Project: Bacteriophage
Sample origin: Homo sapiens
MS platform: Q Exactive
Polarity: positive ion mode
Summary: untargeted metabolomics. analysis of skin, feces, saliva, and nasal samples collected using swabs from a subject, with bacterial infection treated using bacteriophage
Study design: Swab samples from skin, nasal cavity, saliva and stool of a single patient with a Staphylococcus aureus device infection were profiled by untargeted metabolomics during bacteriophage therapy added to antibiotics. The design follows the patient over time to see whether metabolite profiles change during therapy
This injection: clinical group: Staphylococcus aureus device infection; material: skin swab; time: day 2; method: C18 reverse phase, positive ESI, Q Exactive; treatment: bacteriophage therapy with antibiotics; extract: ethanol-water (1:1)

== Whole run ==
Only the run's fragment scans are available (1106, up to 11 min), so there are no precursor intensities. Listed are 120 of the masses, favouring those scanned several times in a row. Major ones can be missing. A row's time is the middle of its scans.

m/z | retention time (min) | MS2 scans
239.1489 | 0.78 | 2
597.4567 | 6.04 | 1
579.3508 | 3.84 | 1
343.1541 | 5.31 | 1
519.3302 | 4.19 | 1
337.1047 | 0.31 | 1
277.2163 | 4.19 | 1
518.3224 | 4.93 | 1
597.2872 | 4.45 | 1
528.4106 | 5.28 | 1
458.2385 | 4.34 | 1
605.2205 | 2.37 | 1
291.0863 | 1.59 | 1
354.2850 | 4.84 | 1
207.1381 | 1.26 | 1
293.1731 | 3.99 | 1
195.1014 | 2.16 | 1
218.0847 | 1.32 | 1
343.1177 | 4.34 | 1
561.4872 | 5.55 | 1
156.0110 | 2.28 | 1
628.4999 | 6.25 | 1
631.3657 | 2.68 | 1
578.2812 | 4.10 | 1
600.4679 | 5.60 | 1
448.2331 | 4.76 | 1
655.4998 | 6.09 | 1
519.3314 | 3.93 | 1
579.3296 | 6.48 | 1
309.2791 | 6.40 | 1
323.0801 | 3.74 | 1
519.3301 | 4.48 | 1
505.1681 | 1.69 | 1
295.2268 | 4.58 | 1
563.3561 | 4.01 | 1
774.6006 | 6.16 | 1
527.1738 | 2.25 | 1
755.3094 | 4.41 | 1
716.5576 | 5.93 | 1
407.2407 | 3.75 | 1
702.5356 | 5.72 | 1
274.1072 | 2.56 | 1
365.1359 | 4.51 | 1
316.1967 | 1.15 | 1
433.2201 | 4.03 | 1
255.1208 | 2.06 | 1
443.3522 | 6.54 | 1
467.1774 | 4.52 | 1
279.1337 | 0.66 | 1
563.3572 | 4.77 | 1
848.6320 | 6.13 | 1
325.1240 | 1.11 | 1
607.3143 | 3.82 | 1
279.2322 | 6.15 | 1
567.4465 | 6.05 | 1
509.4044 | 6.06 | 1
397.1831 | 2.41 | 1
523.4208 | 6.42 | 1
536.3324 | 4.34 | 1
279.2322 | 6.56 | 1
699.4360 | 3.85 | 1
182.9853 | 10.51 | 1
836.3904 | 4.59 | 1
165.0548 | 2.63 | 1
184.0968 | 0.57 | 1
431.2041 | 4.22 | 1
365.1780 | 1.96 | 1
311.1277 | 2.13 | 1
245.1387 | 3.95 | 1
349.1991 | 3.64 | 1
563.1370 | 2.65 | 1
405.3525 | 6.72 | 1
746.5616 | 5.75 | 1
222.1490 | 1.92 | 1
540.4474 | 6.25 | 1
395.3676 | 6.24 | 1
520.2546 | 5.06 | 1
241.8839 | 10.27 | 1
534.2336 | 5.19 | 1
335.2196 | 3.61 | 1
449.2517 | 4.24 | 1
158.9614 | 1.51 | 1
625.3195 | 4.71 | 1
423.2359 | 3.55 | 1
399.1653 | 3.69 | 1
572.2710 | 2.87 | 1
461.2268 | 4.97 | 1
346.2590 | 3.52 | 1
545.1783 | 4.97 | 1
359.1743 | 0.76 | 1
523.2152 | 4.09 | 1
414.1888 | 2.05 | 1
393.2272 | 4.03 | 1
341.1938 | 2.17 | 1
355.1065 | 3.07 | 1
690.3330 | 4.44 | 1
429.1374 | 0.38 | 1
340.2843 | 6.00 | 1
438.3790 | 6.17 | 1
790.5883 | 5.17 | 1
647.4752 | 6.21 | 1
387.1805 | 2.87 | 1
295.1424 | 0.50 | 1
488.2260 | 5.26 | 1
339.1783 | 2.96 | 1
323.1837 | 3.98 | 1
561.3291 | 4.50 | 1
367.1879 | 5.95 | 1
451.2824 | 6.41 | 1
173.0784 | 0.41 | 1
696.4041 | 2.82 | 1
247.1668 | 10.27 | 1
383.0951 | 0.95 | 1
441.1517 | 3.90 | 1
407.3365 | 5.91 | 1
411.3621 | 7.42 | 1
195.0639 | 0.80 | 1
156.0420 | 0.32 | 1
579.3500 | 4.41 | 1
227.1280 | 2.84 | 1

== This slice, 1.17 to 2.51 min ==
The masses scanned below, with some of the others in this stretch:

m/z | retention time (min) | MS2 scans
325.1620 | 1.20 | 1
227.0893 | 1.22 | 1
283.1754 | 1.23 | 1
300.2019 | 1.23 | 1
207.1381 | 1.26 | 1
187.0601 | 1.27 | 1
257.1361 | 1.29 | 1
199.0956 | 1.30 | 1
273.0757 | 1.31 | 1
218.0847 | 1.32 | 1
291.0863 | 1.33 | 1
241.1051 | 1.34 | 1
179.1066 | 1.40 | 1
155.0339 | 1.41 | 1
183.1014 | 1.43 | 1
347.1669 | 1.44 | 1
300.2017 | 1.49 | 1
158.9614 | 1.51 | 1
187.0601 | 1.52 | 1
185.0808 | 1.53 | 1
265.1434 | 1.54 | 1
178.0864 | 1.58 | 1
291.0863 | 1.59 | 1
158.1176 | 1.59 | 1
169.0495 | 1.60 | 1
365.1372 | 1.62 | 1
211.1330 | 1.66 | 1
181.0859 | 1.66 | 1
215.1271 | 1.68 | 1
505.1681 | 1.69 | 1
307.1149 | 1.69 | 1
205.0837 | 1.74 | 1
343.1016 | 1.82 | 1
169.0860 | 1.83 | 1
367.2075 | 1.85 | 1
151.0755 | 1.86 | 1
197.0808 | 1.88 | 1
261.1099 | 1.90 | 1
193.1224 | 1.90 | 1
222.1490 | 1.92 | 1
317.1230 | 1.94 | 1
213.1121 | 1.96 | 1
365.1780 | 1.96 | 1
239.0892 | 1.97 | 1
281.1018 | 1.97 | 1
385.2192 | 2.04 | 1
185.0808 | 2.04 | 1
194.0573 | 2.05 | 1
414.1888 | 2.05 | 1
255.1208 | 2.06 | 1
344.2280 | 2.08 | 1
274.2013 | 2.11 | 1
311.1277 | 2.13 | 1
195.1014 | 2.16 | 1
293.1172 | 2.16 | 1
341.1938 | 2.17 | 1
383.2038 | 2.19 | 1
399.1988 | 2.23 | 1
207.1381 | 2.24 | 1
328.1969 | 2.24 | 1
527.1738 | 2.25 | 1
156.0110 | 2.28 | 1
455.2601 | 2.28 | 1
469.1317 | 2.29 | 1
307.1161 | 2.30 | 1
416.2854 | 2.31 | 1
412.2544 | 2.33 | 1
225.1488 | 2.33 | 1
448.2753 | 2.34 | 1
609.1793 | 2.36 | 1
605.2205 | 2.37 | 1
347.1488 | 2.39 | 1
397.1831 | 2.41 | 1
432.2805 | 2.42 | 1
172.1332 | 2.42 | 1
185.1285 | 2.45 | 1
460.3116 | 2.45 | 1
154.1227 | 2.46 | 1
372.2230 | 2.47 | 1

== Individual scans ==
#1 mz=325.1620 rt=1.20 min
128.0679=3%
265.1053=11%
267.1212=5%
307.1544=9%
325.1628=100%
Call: The ion is C15H26NaO6+. (p = 0.91).
Assigned peaks: m/z 265.1053 C12H18NaO5+ (C3H8O lost); m/z 267.1212 C12H20NaO5+ (C3H6O lost); m/z 325.1628 C15H26NaO6+ (precursor)
Ranked candidates for C15H26O6 [M+Na]+: 37% CC(=O)CC1OCC(O)C(O)C1CC1OC1C(C)C(C)O; 7% CC(=O)CC1OCC(CC2OC2C(C)C(C)O)C(O)C1O; 56% other

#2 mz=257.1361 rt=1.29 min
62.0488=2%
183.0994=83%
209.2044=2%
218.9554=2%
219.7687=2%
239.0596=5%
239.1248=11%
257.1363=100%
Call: Likely formula C11H22O5 ([M+Na]+, ion C11H22NaO5+). (p = 0.98).
Assigned peaks: m/z 183.0994 C8H16NaO3+ (C3H6O2 lost); m/z 239.1248 C11H20NaO4+ (H2O lost); m/z 257.1363 C11H22NaO5+ (precursor)

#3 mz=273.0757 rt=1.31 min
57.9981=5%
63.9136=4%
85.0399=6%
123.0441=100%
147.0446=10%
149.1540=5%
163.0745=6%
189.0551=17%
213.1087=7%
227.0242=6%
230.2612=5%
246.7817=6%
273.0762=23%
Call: The ion is C15H13O5+. A better scan would help confirm this. (p = 0.97).
Assigned peaks: m/z 123.0441 C7H7O2+ (C8H6O3 lost); m/z 147.0446 C9H7O2+ (C6H6O3 lost); m/z 189.0551 C11H9O3+ (C4H4O2 lost); m/z 273.0762 C15H13O5+ (precursor)
Ranked candidates: 22% 3-Hydroxyphloretin, O=C(CCc1ccc(O)c(O)c1)c1c(O)cc(O)cc1O as [M+H-H2O]+; 9% Oc1ccc2c(c1)OC2CC1Oc2cc(O)cc(O)c21 as [M+H]+; 5% 3-(1,3-benzodioxol-5-yl)-1,3-dihydro-2-benzofuran-4,6-diol, Oc1cc(O)c2c(c1)COC2c1ccc2c(c1)OCO2 as [M+H]+; 64% other

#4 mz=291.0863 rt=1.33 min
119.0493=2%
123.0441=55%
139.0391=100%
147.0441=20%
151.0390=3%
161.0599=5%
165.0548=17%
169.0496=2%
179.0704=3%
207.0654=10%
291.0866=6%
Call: Level 2: epicatechin | C15H14O6 | [M+H]+ | c1(O)cc(O)cc2c1CC(O)C(c1ccc(O)c(O)c1)O2 Ambiguous: 3`,4,4`,5,7-Pentahydroxyflavan (Oc1cc(O)c2c(c1)OC(c1ccc(O)c(O)c1)CC2O) fits too. Compound class: Phenylpropanoids and polyketides > Flavonoids.
Assigned peaks: m/z 119.0493 C8H7O+ (C7H8O5 lost); m/z 123.0441 C7H7O2+ (C8H8O4 lost); m/z 139.0391 C7H7O3+ (C8H8O3 lost); m/z 147.0441 C9H7O2+ (C6H8O4 lost); m/z 151.0390 C8H7O3+ (C7H8O3 lost); m/z 161.0599 C10H9O2+ (C5H6O4 lost); m/z 165.0548 C9H9O3+ (C6H6O3 lost); m/z 169.0496 C8H9O4+ (C7H6O2 lost); m/z 179.0704 C10H11O3+ (C5H4O3 lost); m/z 207.0654 C11H11O4+ (C4H4O2 lost); m/z 291.0866 C15H15O6+ (precursor)

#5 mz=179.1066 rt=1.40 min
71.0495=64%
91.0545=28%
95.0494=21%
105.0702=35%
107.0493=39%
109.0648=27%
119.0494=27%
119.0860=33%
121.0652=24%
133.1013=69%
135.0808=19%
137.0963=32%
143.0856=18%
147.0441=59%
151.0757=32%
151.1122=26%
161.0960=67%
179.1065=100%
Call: The ion is C11H15O2+. (p = 1.00).
Assigned peaks: m/z 71.0495 C4H7O+ (C7H8O lost); m/z 91.0545 C7H7+ (C4H8O2 lost); m/z 95.0494 C6H7O+ (C5H8O lost); m/z 105.0702 C8H9+ (C3H6O2 lost); m/z 107.0493 C7H7O+ (C4H8O lost); m/z 109.0648 C7H9O+ (C4H6O lost); m/z 119.0494 C8H7O+ (C3H8O lost); m/z 119.0860 C9H11+ (C2H4O2 lost); m/z 121.0652 C8H9O+ (C3H6O lost); m/z 133.1013 C10H13+ (CH2O2 lost); m/z 135.0808 C9H11O+ (C2H4O lost); m/z 137.0963 C9H13O+ (C2H2O lost); m/z 143.0856 C11H11+ (2 H2O lost); m/z 151.0757 C9H11O2+ (C2H4 lost); m/z 151.1122 C10H15O+ (CO lost); m/z 161.0960 C11H13O+ (H2O lost); m/z 179.1065 C11H15O2+ (precursor)

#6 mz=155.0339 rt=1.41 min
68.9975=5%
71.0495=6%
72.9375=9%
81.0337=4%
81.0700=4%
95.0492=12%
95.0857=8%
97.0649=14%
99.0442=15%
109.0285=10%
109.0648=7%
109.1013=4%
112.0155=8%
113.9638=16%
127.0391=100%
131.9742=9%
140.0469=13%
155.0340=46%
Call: Likely formula C7H6O4 ([M+H]+, ion C7H7O4+). (p = 0.95).
Assigned peaks: m/z 68.9975 C3HO2+ (C4H6O2 lost); m/z 71.0495 C4H7O+ (C3O3 lost); m/z 99.0442 C5H7O2+ (C2O2 lost); m/z 109.0285 C6H5O2+ (CH2O2 lost); m/z 127.0391 C6H7O3+ (CO lost); m/z 155.0340 C7H7O4+ (precursor)

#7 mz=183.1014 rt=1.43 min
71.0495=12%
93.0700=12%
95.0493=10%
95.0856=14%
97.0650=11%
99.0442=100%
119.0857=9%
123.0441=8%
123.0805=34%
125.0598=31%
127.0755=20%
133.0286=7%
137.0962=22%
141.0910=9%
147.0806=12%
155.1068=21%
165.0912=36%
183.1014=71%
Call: The ion is C10H15O3+. (p = 1.00).
Assigned peaks: m/z 71.0495 C4H7O+ (C6H8O2 lost); m/z 93.0700 C7H9+ (C3H6O3 lost); m/z 95.0493 C6H7O+ (C4H8O2 lost); m/z 95.0856 C7H11+ (C3H4O3 lost); m/z 97.0650 C6H9O+ (C4H6O2 lost); m/z 99.0442 C5H7O2+ (C5H8O lost); m/z 119.0857 C9H11+ (CH2O2 + H2O lost); m/z 123.0441 C7H7O2+ (C3H8O lost); m/z 123.0805 C8H11O+ (C2H4O2 lost); m/z 125.0598 C7H9O2+ (C3H6O lost); m/z 127.0755 C7H11O2+ (C3H4O lost); m/z 137.0962 C9H13O+ (CH2O2 lost); m/z 141.0910 C8H13O2+ (C2H2O lost); m/z 147.0806 C10H11O+ (2 H2O lost); m/z 155.1068 C9H15O2+ (CO lost); m/z 165.0912 C10H13O2+ (H2O lost); m/z 183.1014 C10H15O3+ (precursor)

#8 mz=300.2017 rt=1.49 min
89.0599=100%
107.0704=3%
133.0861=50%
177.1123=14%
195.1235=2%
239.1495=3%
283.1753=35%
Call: [M+NH4]+ of C12H26O7: Hexaethylene glycol, OCCOCCOCCOCCOCCOCCO. (p = 0.95). Likely class: Organooxygen compounds.
Assigned peaks: m/z 89.0599 C4H9O2+; m/z 133.0861 C6H13O3+; m/z 283.1753 C12H27O7+ (NH3 lost)
Ranked candidates for C12H26O7 [M+NH4]+: 95% Hexaethylene glycol, OCCOCCOCCOCCOCCOCCO; 5% other

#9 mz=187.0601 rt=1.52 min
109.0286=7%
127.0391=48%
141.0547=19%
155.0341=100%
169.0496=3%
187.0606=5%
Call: Likely formula C8H10O5 ([M+H]+, ion C8H11O5+). (p = 0.97).
Assigned peaks: m/z 109.0286 C6H5O2+ (C2H6O3 lost); m/z 127.0391 C6H7O3+ (C2H4O2 lost); m/z 141.0547 C7H9O3+ (CH2O2 lost); m/z 155.0341 C7H7O4+ (CH4O lost); m/z 187.0606 C8H11O5+ (precursor)
Ranked candidates for C8H10O5 [M+H]+: 8% 5,6-dimethoxybenzene-1,2,4-triol, COc1c(O)cc(O)c(O)c1OC; 7% 3,6-dimethoxybenzene-1,2,4-triol, COc1cc(O)c(OC)c(O)c1O (in silico); 4% 2,4-dimethoxybenzene-1,3,5-triol, COc1c(O)cc(O)c(OC)c1O; 4% 4R-Talactone B, COC(=O)CC1=C(O)C(=O)OC1C; 77% other

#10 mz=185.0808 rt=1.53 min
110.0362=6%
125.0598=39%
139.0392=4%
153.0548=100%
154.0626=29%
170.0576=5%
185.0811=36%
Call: [M+H]+, C9H12O4, Oc1cc(OC)c(OC)c(OC)c1, 3,4,5-Trimethoxyphenol [level 2]. (Benzenoids / Phenols).
Assigned peaks: m/z 125.0598 C7H9O2+ (C2H4O2 lost); m/z 139.0392 C7H7O3+ (C2H6O lost); m/z 153.0548 C8H9O3+ (CH4O lost); m/z 154.0626 C8H10O3+•; m/z 185.0811 C9H13O4+ (precursor)

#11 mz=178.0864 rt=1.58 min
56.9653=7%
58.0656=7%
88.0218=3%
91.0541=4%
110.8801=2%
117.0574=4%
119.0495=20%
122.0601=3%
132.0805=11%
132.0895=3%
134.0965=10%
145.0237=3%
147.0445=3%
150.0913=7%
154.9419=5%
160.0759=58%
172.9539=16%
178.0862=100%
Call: The ion is C10H12NO2+. (p = 0.99).
Assigned peaks: m/z 58.0656 C3H8N+ (C7H4O2 lost); m/z 91.0541 C7H7+ (C3H5NO2 lost); m/z 119.0495 C8H7O+ (C2H5NO lost); m/z 122.0601 C7H8NO+ (C3H4O lost); m/z 132.0805 C9H10N+ (CH2O2 lost); m/z 134.0965 C9H12N+ (CO2 lost); m/z 147.0445 C9H7O2+ (CH5N lost); m/z 150.0913 C9H12NO+ (CO lost); m/z 160.0759 C10H10NO+ (H2O lost); m/z 178.0862 C10H12NO2+ (precursor)

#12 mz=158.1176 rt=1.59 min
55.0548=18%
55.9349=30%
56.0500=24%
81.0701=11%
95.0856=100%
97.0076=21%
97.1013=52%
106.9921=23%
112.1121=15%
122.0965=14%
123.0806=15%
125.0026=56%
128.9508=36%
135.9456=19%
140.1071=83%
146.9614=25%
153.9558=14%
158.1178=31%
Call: The ion is C8H16NO2+. (p = 0.99).
Assigned peaks: m/z 55.0548 C4H7+ (C4H9NO2 lost); m/z 56.0500 C3H6N+ (C5H10O2 lost); m/z 81.0701 C6H9+ (C2H7NO2 lost); m/z 95.0856 C7H11+ (CH5NO2 lost); m/z 97.1013 C7H13+ (CH3NO2 lost); m/z 112.1121 C7H14N+ (CH2O2 lost); m/z 122.0965 C8H12N+ (2 H2O lost); m/z 123.0806 C8H11O+ (H2O + NH3 lost); m/z 140.1071 C8H14NO+ (H2O lost); m/z 158.1178 C8H16NO2+ (precursor)

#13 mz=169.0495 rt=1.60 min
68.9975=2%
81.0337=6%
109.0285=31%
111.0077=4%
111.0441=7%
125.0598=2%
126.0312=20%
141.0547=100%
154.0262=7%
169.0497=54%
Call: Elutes with scan 9, and together they fit one molecule, C8H10O5, as [M+H]+ there and [M+H-H2O]+ here. So this ion is probably C8H9O4+.
Assigned peaks: m/z 81.0337 C5H5O+ (C3H4O3 lost); m/z 109.0285 C6H5O2+ (C2H4O2 lost); m/z 111.0077 C5H3O3+ (C3H6O lost); m/z 111.0441 C6H7O2+ (C2H2O2 lost); m/z 126.0312 C6H6O3+•; m/z 141.0547 C7H9O3+ (CO lost); m/z 169.0497 C8H9O4+ (precursor)

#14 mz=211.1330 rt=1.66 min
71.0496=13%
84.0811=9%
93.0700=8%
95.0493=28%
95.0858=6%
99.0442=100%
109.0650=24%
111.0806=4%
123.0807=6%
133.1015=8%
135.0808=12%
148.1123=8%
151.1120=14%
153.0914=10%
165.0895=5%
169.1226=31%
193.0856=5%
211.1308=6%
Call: The ion is C12H19O3+. (p = 1.00).
Assigned peaks: m/z 71.0496 C4H7O+ (C8H12O2 lost); m/z 93.0700 C7H9+ (C5H10O3 lost); m/z 95.0493 C6H7O+ (C6H12O2 lost); m/z 95.0858 C7H11+ (C5H8O3 lost); m/z 99.0442 C5H7O2+ (C7H12O lost); m/z 109.0650 C7H9O+ (C5H10O2 lost); m/z 123.0807 C8H11O+ (C4H8O2 lost); m/z 133.1015 C10H13+ (C2H6O3 lost); m/z 135.0808 C9H11O+ (C3H8O2 lost); m/z 151.1120 C10H15O+ (C2H4O2 lost); m/z 153.0914 C9H13O2+ (C3H6O lost); m/z 169.1226 C10H17O2+ (C2H2O lost); m/z 211.1308 C12H19O3+ (precursor)

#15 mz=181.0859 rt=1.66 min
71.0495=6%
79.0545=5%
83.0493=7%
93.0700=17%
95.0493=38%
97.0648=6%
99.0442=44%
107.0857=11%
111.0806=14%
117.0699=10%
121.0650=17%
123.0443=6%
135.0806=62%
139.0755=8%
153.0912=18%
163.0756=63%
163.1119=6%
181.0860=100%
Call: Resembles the [M+H-H2O]+ spectrum of 3,4-dihydroxyphenylglycol (OCC(O)c1ccc(O)c(O)c1, m/z 153.0546); the precursor differs by +C2H4. Ion formula C10H13O3+. The scaffold is a hypothesis.
Assigned peaks: m/z 79.0545 C6H7+ (C4H6O3 lost); m/z 83.0493 C5H7O+ (C5H6O2 lost); m/z 93.0700 C7H9+ (C3H4O3 lost); m/z 95.0493 C6H7O+ (C4H6O2 lost); m/z 97.0648 C6H9O+ (C4H4O2 lost); m/z 107.0857 C8H11+ (C2H2O3 lost); m/z 111.0806 C7H11O+ (C3H2O2 lost); m/z 121.0650 C8H9O+ (C2H4O2 lost); m/z 123.0443 C7H7O2+ (C3H6O lost); m/z 135.0806 C9H11O+ (CH2O2 lost); m/z 139.0755 C8H11O2+ (C2H2O lost); m/z 153.0912 C9H13O2+ (CO lost); m/z 163.0756 C10H11O2+ (H2O lost); m/z 181.0860 C10H13O3+ (precursor)

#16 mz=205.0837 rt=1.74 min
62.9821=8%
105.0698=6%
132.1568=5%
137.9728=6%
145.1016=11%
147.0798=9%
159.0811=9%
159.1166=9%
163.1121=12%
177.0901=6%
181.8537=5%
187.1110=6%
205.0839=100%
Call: Ion formula probably C10H14NaO3+. This ion alone may not settle the call.

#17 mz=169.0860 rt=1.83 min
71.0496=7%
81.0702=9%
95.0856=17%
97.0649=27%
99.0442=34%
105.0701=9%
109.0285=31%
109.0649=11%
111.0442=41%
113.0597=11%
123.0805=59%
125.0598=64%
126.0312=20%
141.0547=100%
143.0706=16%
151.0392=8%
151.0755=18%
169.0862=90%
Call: The ion is C9H13O3+. (p = 1.00).
Assigned peaks: m/z 71.0496 C4H7O+ (C5H6O2 lost); m/z 81.0702 C6H9+ (C3H4O3 lost); m/z 95.0856 C7H11+ (C2H2O3 lost); m/z 97.0649 C6H9O+ (C3H4O2 lost); m/z 99.0442 C5H7O2+ (C4H6O lost); m/z 105.0701 C8H9+ (CH2O2 + H2O lost); m/z 109.0285 C6H5O2+ (C3H8O lost); m/z 109.0649 C7H9O+ (C2H4O2 lost); m/z 111.0442 C6H7O2+ (C3H6O lost); m/z 113.0597 C6H9O2+ (C3H4O lost); m/z 123.0805 C8H11O+ (CH2O2 lost); m/z 125.0598 C7H9O2+ (C2H4O lost); m/z 126.0312 C6H6O3+•; m/z 141.0547 C7H9O3+ (C2H4 lost); m/z 143.0706 C7H11O3+ (C2H2 lost); m/z 151.0755 C9H11O2+ (H2O lost); m/z 169.0862 C9H13O3+ (precursor)

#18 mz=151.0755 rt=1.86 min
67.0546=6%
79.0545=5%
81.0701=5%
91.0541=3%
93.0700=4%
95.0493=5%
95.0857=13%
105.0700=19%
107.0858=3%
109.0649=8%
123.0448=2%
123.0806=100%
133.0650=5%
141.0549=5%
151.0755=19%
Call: The ion is C9H11O2+. (p = 1.00).
Assigned peaks: m/z 67.0546 C5H7+ (C4H4O2 lost); m/z 79.0545 C6H7+ (C3H4O2 lost); m/z 81.0701 C6H9+ (C3H2O2 lost); m/z 95.0493 C6H7O+ (C3H4O lost); m/z 95.0857 C7H11+ (C2O2 lost); m/z 105.0700 C8H9+ (CH2O2 lost); m/z 109.0649 C7H9O+ (C2H2O lost); m/z 123.0806 C8H11O+ (CO lost); m/z 133.0650 C9H9O+ (H2O lost); m/z 151.0755 C9H11O2+ (precursor)

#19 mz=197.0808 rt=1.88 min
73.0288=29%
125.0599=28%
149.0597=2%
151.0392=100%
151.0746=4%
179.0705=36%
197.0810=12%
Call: The ion is C10H13O4+. (p = 1.00). Likely class: Organooxygen compounds.
Assigned peaks: m/z 73.0288 C3H5O2+ (C7H8O2 lost); m/z 125.0599 C7H9O2+ (C3H4O2 lost); m/z 151.0392 C8H7O3+ (C2H6O lost); m/z 179.0705 C10H11O3+ (H2O lost); m/z 197.0810 C10H13O4+ (precursor)

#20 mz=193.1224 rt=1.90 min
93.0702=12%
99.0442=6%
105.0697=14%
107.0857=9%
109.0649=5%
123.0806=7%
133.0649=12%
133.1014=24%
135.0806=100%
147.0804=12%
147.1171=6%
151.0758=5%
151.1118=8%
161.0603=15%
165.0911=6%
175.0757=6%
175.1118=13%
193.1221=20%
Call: The ion is C12H17O2+. (p = 1.00).
Assigned peaks: m/z 93.0702 C7H9+ (C5H8O2 lost); m/z 99.0442 C5H7O2+ (C7H10 lost); m/z 105.0697 C8H9+ (C4H8O2 lost); m/z 107.0857 C8H11+ (C4H6O2 lost); m/z 109.0649 C7H9O+ (C5H8O lost); m/z 123.0806 C8H11O+ (C4H6O lost); m/z 133.0649 C9H9O+ (C3H8O lost); m/z 133.1014 C10H13+ (C2H4O2 lost); m/z 135.0806 C9H11O+ (C3H6O lost); m/z 147.0804 C10H11O+ (C2H6O lost); m/z 147.1171 C11H15+ (CH2O2 lost); m/z 151.0758 C9H11O2+ (C3H6 lost); m/z 151.1118 C10H15O+ (C2H2O lost); m/z 165.0911 C10H13O2+ (C2H4 lost); m/z 175.1118 C12H15O+ (H2O lost); m/z 193.1221 C12H17O2+ (precursor)

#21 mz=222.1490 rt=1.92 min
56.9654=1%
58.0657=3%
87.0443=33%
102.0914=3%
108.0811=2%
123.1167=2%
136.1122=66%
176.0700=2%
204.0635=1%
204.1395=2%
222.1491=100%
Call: The ion is C13H20NO2+. (p = 1.00).
Assigned peaks: m/z 58.0657 C3H8N+ (C10H12O2 lost); m/z 87.0443 C4H7O2+ (C9H13N lost); m/z 102.0914 C5H12NO+ (C8H8O lost); m/z 136.1122 C9H14N+ (C4H6O2 lost); m/z 222.1491 C13H20NO2+ (precursor)

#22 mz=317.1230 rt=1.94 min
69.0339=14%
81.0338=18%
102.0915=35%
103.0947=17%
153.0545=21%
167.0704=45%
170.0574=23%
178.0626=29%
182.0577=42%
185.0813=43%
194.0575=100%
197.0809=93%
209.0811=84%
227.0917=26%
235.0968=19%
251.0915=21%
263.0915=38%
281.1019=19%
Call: Likely formula C14H20O8 ([M+H]+, ion C14H21O8+). (p = 0.96).
Assigned peaks: m/z 69.0339 C4H5O+; m/z 81.0338 C5H5O+; m/z 153.0545 C8H9O3+ (C6H12O5 lost); m/z 167.0704 C9H11O3+ (C5H10O5 lost); m/z 170.0574 C8H10O4+•; m/z 178.0626 C10H10O3+•; m/z 182.0577 C9H10O4+•; m/z 185.0813 C9H13O4+ (C5H8O4 lost); m/z 194.0575 C10H10O4+•; m/z 197.0809 C10H13O4+ (C4H8O4 lost); m/z 209.0811 C11H13O4+ (C3H8O4 lost); m/z 227.0917 C11H15O5+ (C3H6O3 lost); m/z 235.0968 C13H15O4+; m/z 251.0915 C13H15O5+; m/z 263.0915 C14H15O5+ (3 H2O lost); m/z 281.1019 C14H17O6+ (2 H2O lost)

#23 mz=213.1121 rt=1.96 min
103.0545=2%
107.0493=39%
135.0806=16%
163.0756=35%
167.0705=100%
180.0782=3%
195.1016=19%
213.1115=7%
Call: The ion is C11H17O4+. (p = 1.00). Likely class: Phenols.
Assigned peaks: m/z 107.0493 C7H7O+ (C4H10O3 lost); m/z 135.0806 C9H11O+ (C2H6O3 lost); m/z 163.0756 C10H11O2+; m/z 167.0705 C9H11O3+ (C2H6O lost); m/z 195.1016 C11H15O3+ (H2O lost); m/z 213.1115 C11H17O4+ (precursor)

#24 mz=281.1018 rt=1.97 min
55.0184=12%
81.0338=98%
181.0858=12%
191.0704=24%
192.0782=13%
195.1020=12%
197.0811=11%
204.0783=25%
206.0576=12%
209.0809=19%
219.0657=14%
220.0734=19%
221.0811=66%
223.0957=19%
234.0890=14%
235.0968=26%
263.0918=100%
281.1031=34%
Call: Elutes with scan 22, and together they fit one molecule, C14H20O8, as [M+H]+ there and [M+H-2H2O]+ here. That would make the ion C14H17O6+.
Assigned peaks: m/z 55.0184 C3H3O+; m/z 81.0338 C5H5O+; m/z 181.0858 C10H13O3+ (C4H4O3 lost); m/z 191.0704 C11H11O3+ (C3H6O3 lost); m/z 192.0782 C11H12O3+•; m/z 195.1020 C11H15O3+ (C3H2O3 lost); m/z 197.0811 C10H13O4+ (C4H4O2 lost); m/z 204.0783 C12H12O3+•; m/z 206.0576 C11H10O4+•; m/z 209.0809 C11H13O4+ (C3H4O2 lost); m/z 219.0657 C12H11O4+ (C2H6O2 lost); m/z 220.0734 C12H12O4+•; m/z 221.0811 C12H13O4+ (C2H4O2 lost); m/z 234.0890 C13H14O4+•; m/z 235.0968 C13H15O4+ (CH2O2 lost); m/z 263.0918 C14H15O5+ (H2O lost); m/z 281.1031 C14H17O6+ (precursor)

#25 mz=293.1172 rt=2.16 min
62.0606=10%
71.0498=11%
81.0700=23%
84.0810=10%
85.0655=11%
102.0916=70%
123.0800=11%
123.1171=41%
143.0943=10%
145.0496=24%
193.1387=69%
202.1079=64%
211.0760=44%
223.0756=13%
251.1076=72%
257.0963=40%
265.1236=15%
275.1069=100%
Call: The ion is C19H17O3+. (p = 1.00).
Assigned peaks: m/z 71.0498 C4H7O+; m/z 81.0700 C6H9+; m/z 85.0655 C5H9O+; m/z 123.0800 C8H11O+ (C11H6O2 lost); m/z 211.0760 C14H11O2+ (C5H6O lost); m/z 223.0756 C15H11O2+ (C4H6O lost); m/z 251.1076 C17H15O2+ (C2H2O lost); m/z 257.0963 C19H13O+ (2 H2O lost); m/z 265.1236 C18H17O2+ (CO lost); m/z 275.1069 C19H15O2+ (H2O lost)

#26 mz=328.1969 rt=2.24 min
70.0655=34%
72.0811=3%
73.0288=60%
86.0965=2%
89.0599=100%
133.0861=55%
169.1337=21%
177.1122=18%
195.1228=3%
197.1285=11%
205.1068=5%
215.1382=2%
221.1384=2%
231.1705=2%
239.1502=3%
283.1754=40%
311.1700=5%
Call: The ion is C13H30NO8+. (p = 0.99).
Assigned peaks: m/z 73.0288 C3H5O2+; m/z 89.0599 C4H9O2+; m/z 133.0861 C6H13O3+ (C7H17NO5 lost); m/z 177.1122 C8H17O4+ (C5H13NO4 lost); m/z 283.1754 C12H27O7+ (CH3NO lost); m/z 311.1700 C13H27O8+ (NH3 lost)

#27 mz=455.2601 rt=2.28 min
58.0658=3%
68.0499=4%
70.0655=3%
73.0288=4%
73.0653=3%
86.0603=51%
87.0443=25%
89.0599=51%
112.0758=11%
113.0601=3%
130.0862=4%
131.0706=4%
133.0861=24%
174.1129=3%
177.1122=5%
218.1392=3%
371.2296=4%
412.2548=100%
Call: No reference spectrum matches. Candidate ion formulas, none certain: C19H39N2O10+, score 0.42. Precursor loses HNCO to 412.2548. Fragments with one fitting formula: 133.0861 C6H13O3+, 112.0758 C6H10NO+, 89.0599 C4H9O2+, 87.0443 C4H7O2+, 86.0603 C4H8NO+. Often a marker: 133.0861 (polyethylene glycol unit), 89.0599 (polyethylene glycol unit); isomers are possible.

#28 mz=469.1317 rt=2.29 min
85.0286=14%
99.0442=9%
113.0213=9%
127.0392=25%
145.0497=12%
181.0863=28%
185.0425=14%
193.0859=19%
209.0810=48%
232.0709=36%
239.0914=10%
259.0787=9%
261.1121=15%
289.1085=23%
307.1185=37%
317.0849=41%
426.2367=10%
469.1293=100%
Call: Tentatively Gaultherin, COC(=O)c1ccccc1OC1OC(COC2OCC(O)C(O)C2O)C(O)C(O)C1O or a related isomer (C19H26O12, [M+Na]+). (p = 0.55).
Assigned peaks: m/z 85.0286 C4H5O2+; m/z 99.0442 C5H7O2+; m/z 113.0213 C3H6NaO3+; m/z 127.0392 C6H7O3+; m/z 145.0497 C6H9O4+; m/z 181.0863 C10H13O3+; m/z 185.0425 C6H10NaO5+; m/z 193.0859 C11H13O3+; m/z 209.0810 C11H13O4+; m/z 232.0709 C11H13NaO4+•; m/z 239.0914 C12H15O5+; m/z 259.0787 C9H16NaO7+; m/z 261.1121 C15H17O4+; m/z 307.1185 C16H19O6+ (C3H7NaO6 lost); m/z 317.0849 C11H18NaO9+ (C8H8O3 lost); m/z 469.1293 C19H26NaO12+ (precursor)

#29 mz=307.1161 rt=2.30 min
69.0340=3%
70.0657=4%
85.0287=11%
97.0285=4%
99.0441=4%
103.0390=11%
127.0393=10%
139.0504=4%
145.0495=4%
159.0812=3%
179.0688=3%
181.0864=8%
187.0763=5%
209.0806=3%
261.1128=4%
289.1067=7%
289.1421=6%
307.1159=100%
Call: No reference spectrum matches. Formula: undetermined. Precursor loses H2O to 289.1067. Fragments with one fitting formula: 145.0495 C6H9O4+, 139.0504 C6H7N2O2+, 127.0393 C6H7O3+, 103.0390 C4H7O3+, 99.0441 C5H7O2+, 97.0285 C5H5O2+, 85.0287 C4H5O2+, 69.0340 C4H5O+.

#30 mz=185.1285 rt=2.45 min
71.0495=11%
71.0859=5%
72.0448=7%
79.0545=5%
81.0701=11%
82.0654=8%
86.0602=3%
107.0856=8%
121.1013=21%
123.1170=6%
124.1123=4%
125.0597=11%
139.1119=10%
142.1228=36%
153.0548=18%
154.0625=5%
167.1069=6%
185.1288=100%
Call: Likely formula C9H16N2O2 ([M+H]+, ion C9H17N2O2+). (p = 0.74).
Assigned peaks: m/z 71.0495 C4H7O+ (C5H10N2O lost); m/z 71.0859 C5H11+ (C4H6N2O2 lost); m/z 72.0448 C3H6NO+ (C6H11NO lost); m/z 79.0545 C6H7+ (C3H10N2O2 lost); m/z 81.0701 C6H9+ (C3H8N2O2 lost); m/z 82.0654 C5H8N+ (C4H9NO2 lost); m/z 86.0602 C4H8NO+ (C5H9NO lost); m/z 107.0856 C8H11+ (CH6N2O2 lost); m/z 124.1123 C8H14N+ (CH3NO2 lost); m/z 125.0597 C7H9O2+ (C2H8N2 lost); m/z 142.1228 C8H16NO+ (HNCO lost); m/z 185.1288 C9H17N2O2+ (precursor)

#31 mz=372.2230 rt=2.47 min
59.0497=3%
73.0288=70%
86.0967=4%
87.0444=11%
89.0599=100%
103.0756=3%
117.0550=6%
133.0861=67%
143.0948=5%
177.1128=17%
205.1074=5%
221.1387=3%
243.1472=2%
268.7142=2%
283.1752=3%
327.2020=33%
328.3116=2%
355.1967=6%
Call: Likely formula C15H30O9 ([M+NH4]+, ion C15H34NO9+). (p = 0.98).
Assigned peaks: m/z 73.0288 C3H5O2+; m/z 87.0444 C4H7O2+; m/z 89.0599 C4H9O2+; m/z 117.0550 C5H9O3+; m/z 133.0861 C6H13O3+; m/z 177.1128 C8H17O4+ (C7H17NO5 lost); m/z 327.2020 C14H31O8+ (CH3NO lost); m/z 355.1967 C15H31O9+ (NH3 lost)
Ranked candidates for C15H30O9 [M+NH4]+: 22% O=COCCOCCOCCOCCOCCOCCOCCO (in silico); 5% O=C(O)CCOCCOCCOCCOCCOCCOCCO; 73% other

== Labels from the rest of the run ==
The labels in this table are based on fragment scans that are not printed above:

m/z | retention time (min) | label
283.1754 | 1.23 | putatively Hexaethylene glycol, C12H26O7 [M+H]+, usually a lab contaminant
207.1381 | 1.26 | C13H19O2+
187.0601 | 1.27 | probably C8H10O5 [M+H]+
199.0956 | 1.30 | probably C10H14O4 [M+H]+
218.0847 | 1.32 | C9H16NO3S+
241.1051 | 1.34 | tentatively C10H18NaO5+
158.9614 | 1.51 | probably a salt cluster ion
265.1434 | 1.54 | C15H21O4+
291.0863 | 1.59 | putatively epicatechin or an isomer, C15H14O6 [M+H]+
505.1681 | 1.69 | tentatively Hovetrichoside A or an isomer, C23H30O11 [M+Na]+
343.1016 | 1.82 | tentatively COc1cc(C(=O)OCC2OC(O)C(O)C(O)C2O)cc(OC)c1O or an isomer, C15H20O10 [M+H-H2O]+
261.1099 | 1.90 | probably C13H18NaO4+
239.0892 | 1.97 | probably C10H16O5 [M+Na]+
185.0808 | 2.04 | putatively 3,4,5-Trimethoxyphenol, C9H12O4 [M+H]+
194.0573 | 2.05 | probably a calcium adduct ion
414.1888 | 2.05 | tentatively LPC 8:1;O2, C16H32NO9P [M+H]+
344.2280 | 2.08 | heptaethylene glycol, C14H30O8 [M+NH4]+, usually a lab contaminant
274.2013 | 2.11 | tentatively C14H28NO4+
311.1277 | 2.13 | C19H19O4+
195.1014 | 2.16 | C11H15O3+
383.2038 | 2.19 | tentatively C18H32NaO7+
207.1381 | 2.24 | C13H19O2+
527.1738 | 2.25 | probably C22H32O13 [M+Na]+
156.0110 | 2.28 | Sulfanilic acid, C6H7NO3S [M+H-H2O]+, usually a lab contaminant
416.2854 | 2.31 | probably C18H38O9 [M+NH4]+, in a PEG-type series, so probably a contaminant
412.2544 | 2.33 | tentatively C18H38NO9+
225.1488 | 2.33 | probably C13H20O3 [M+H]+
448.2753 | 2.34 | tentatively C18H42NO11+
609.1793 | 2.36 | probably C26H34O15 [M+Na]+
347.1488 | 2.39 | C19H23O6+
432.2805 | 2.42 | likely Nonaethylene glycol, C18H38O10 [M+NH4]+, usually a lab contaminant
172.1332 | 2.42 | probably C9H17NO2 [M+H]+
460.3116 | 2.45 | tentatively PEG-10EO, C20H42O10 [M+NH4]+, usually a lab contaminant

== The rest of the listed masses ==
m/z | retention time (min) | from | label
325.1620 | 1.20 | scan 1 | C15H26NaO6+
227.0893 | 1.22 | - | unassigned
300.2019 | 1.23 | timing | probably [M+NH4]+ of the molecule that gives 283.1754 (putatively Hexaethylene glycol), usually a lab contaminant
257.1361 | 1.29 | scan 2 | probably C11H22O5 [M+Na]+
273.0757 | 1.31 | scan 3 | probably C15H13O5+
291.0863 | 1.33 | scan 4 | putatively epicatechin or an isomer, C15H14O6 [M+H]+
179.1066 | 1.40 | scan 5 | C11H15O2+
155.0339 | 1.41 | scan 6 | probably C7H6O4 [M+H]+
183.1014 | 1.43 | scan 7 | C10H15O3+
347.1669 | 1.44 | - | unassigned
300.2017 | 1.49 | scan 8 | Hexaethylene glycol, C12H26O7 [M+NH4]+, usually a lab contaminant
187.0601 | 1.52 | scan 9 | probably C8H10O5 [M+H]+
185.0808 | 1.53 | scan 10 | putatively 3,4,5-Trimethoxyphenol, C9H12O4 [M+H]+
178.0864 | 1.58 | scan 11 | C10H12NO2+
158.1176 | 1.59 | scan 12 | C8H16NO2+
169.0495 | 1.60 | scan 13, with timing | probably [M+H-H2O]+ of the molecule that gives 187.0601 (C8H10O5)
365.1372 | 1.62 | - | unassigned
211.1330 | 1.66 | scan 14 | C12H19O3+
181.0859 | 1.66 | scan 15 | C10H13O3+
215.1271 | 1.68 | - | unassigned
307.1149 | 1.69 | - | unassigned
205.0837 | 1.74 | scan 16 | tentatively C10H14NaO3+
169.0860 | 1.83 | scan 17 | C9H13O3+
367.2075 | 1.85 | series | likely a PEG-type polymer or detergent, in a series with steps of C2H4O
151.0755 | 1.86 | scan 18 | C9H11O2+
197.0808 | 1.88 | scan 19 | C10H13O4+
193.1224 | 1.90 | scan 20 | C12H17O2+
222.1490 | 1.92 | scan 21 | C13H20NO2+
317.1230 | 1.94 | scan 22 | probably C14H20O8 [M+H]+
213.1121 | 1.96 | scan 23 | C11H17O4+
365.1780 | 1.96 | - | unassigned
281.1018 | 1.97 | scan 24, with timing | probably [M+H-2H2O]+ of the molecule that gives 317.1230 (C14H20O8)
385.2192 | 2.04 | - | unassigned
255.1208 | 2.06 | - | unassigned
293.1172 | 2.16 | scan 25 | C19H17O3+
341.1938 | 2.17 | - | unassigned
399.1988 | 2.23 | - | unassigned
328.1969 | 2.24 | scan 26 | C13H30NO8+
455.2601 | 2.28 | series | likely a PEG-type polymer or detergent, in a series with steps of C2H4O
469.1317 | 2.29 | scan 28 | tentatively Gaultherin or an isomer, C19H26O12 [M+Na]+
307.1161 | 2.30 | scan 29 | unassigned
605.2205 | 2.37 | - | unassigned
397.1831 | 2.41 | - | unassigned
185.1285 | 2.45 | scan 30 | probably C9H16N2O2 [M+H]+
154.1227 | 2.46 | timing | probably [M+H-H2O]+ of the molecule that gives 172.1332 (C9H17NO2)
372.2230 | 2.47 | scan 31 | probably C15H30O9 [M+NH4]+

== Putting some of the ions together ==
- At 1.23 min, 2 masses probably come from one molecule, putatively Hexaethylene glycol (C12H26O7), usually a lab contaminant: 283.1754 [M+H]+ and 300.2019 [M+NH4]+.
- At 1.52 min, 2 masses probably come from one molecule, C8H10O5: 187.0601 [M+H]+ and 169.0495 [M+H-H2O]+.
- At 1.94 min, 2 masses probably come from one molecule, C14H20O8: 317.1230 [M+H]+ and 281.1018 [M+H-2H2O]+.
- At 2.42 min, 2 masses probably come from one molecule, C9H17NO2: 172.1332 [M+H]+ and 154.1227 [M+H-H2O]+.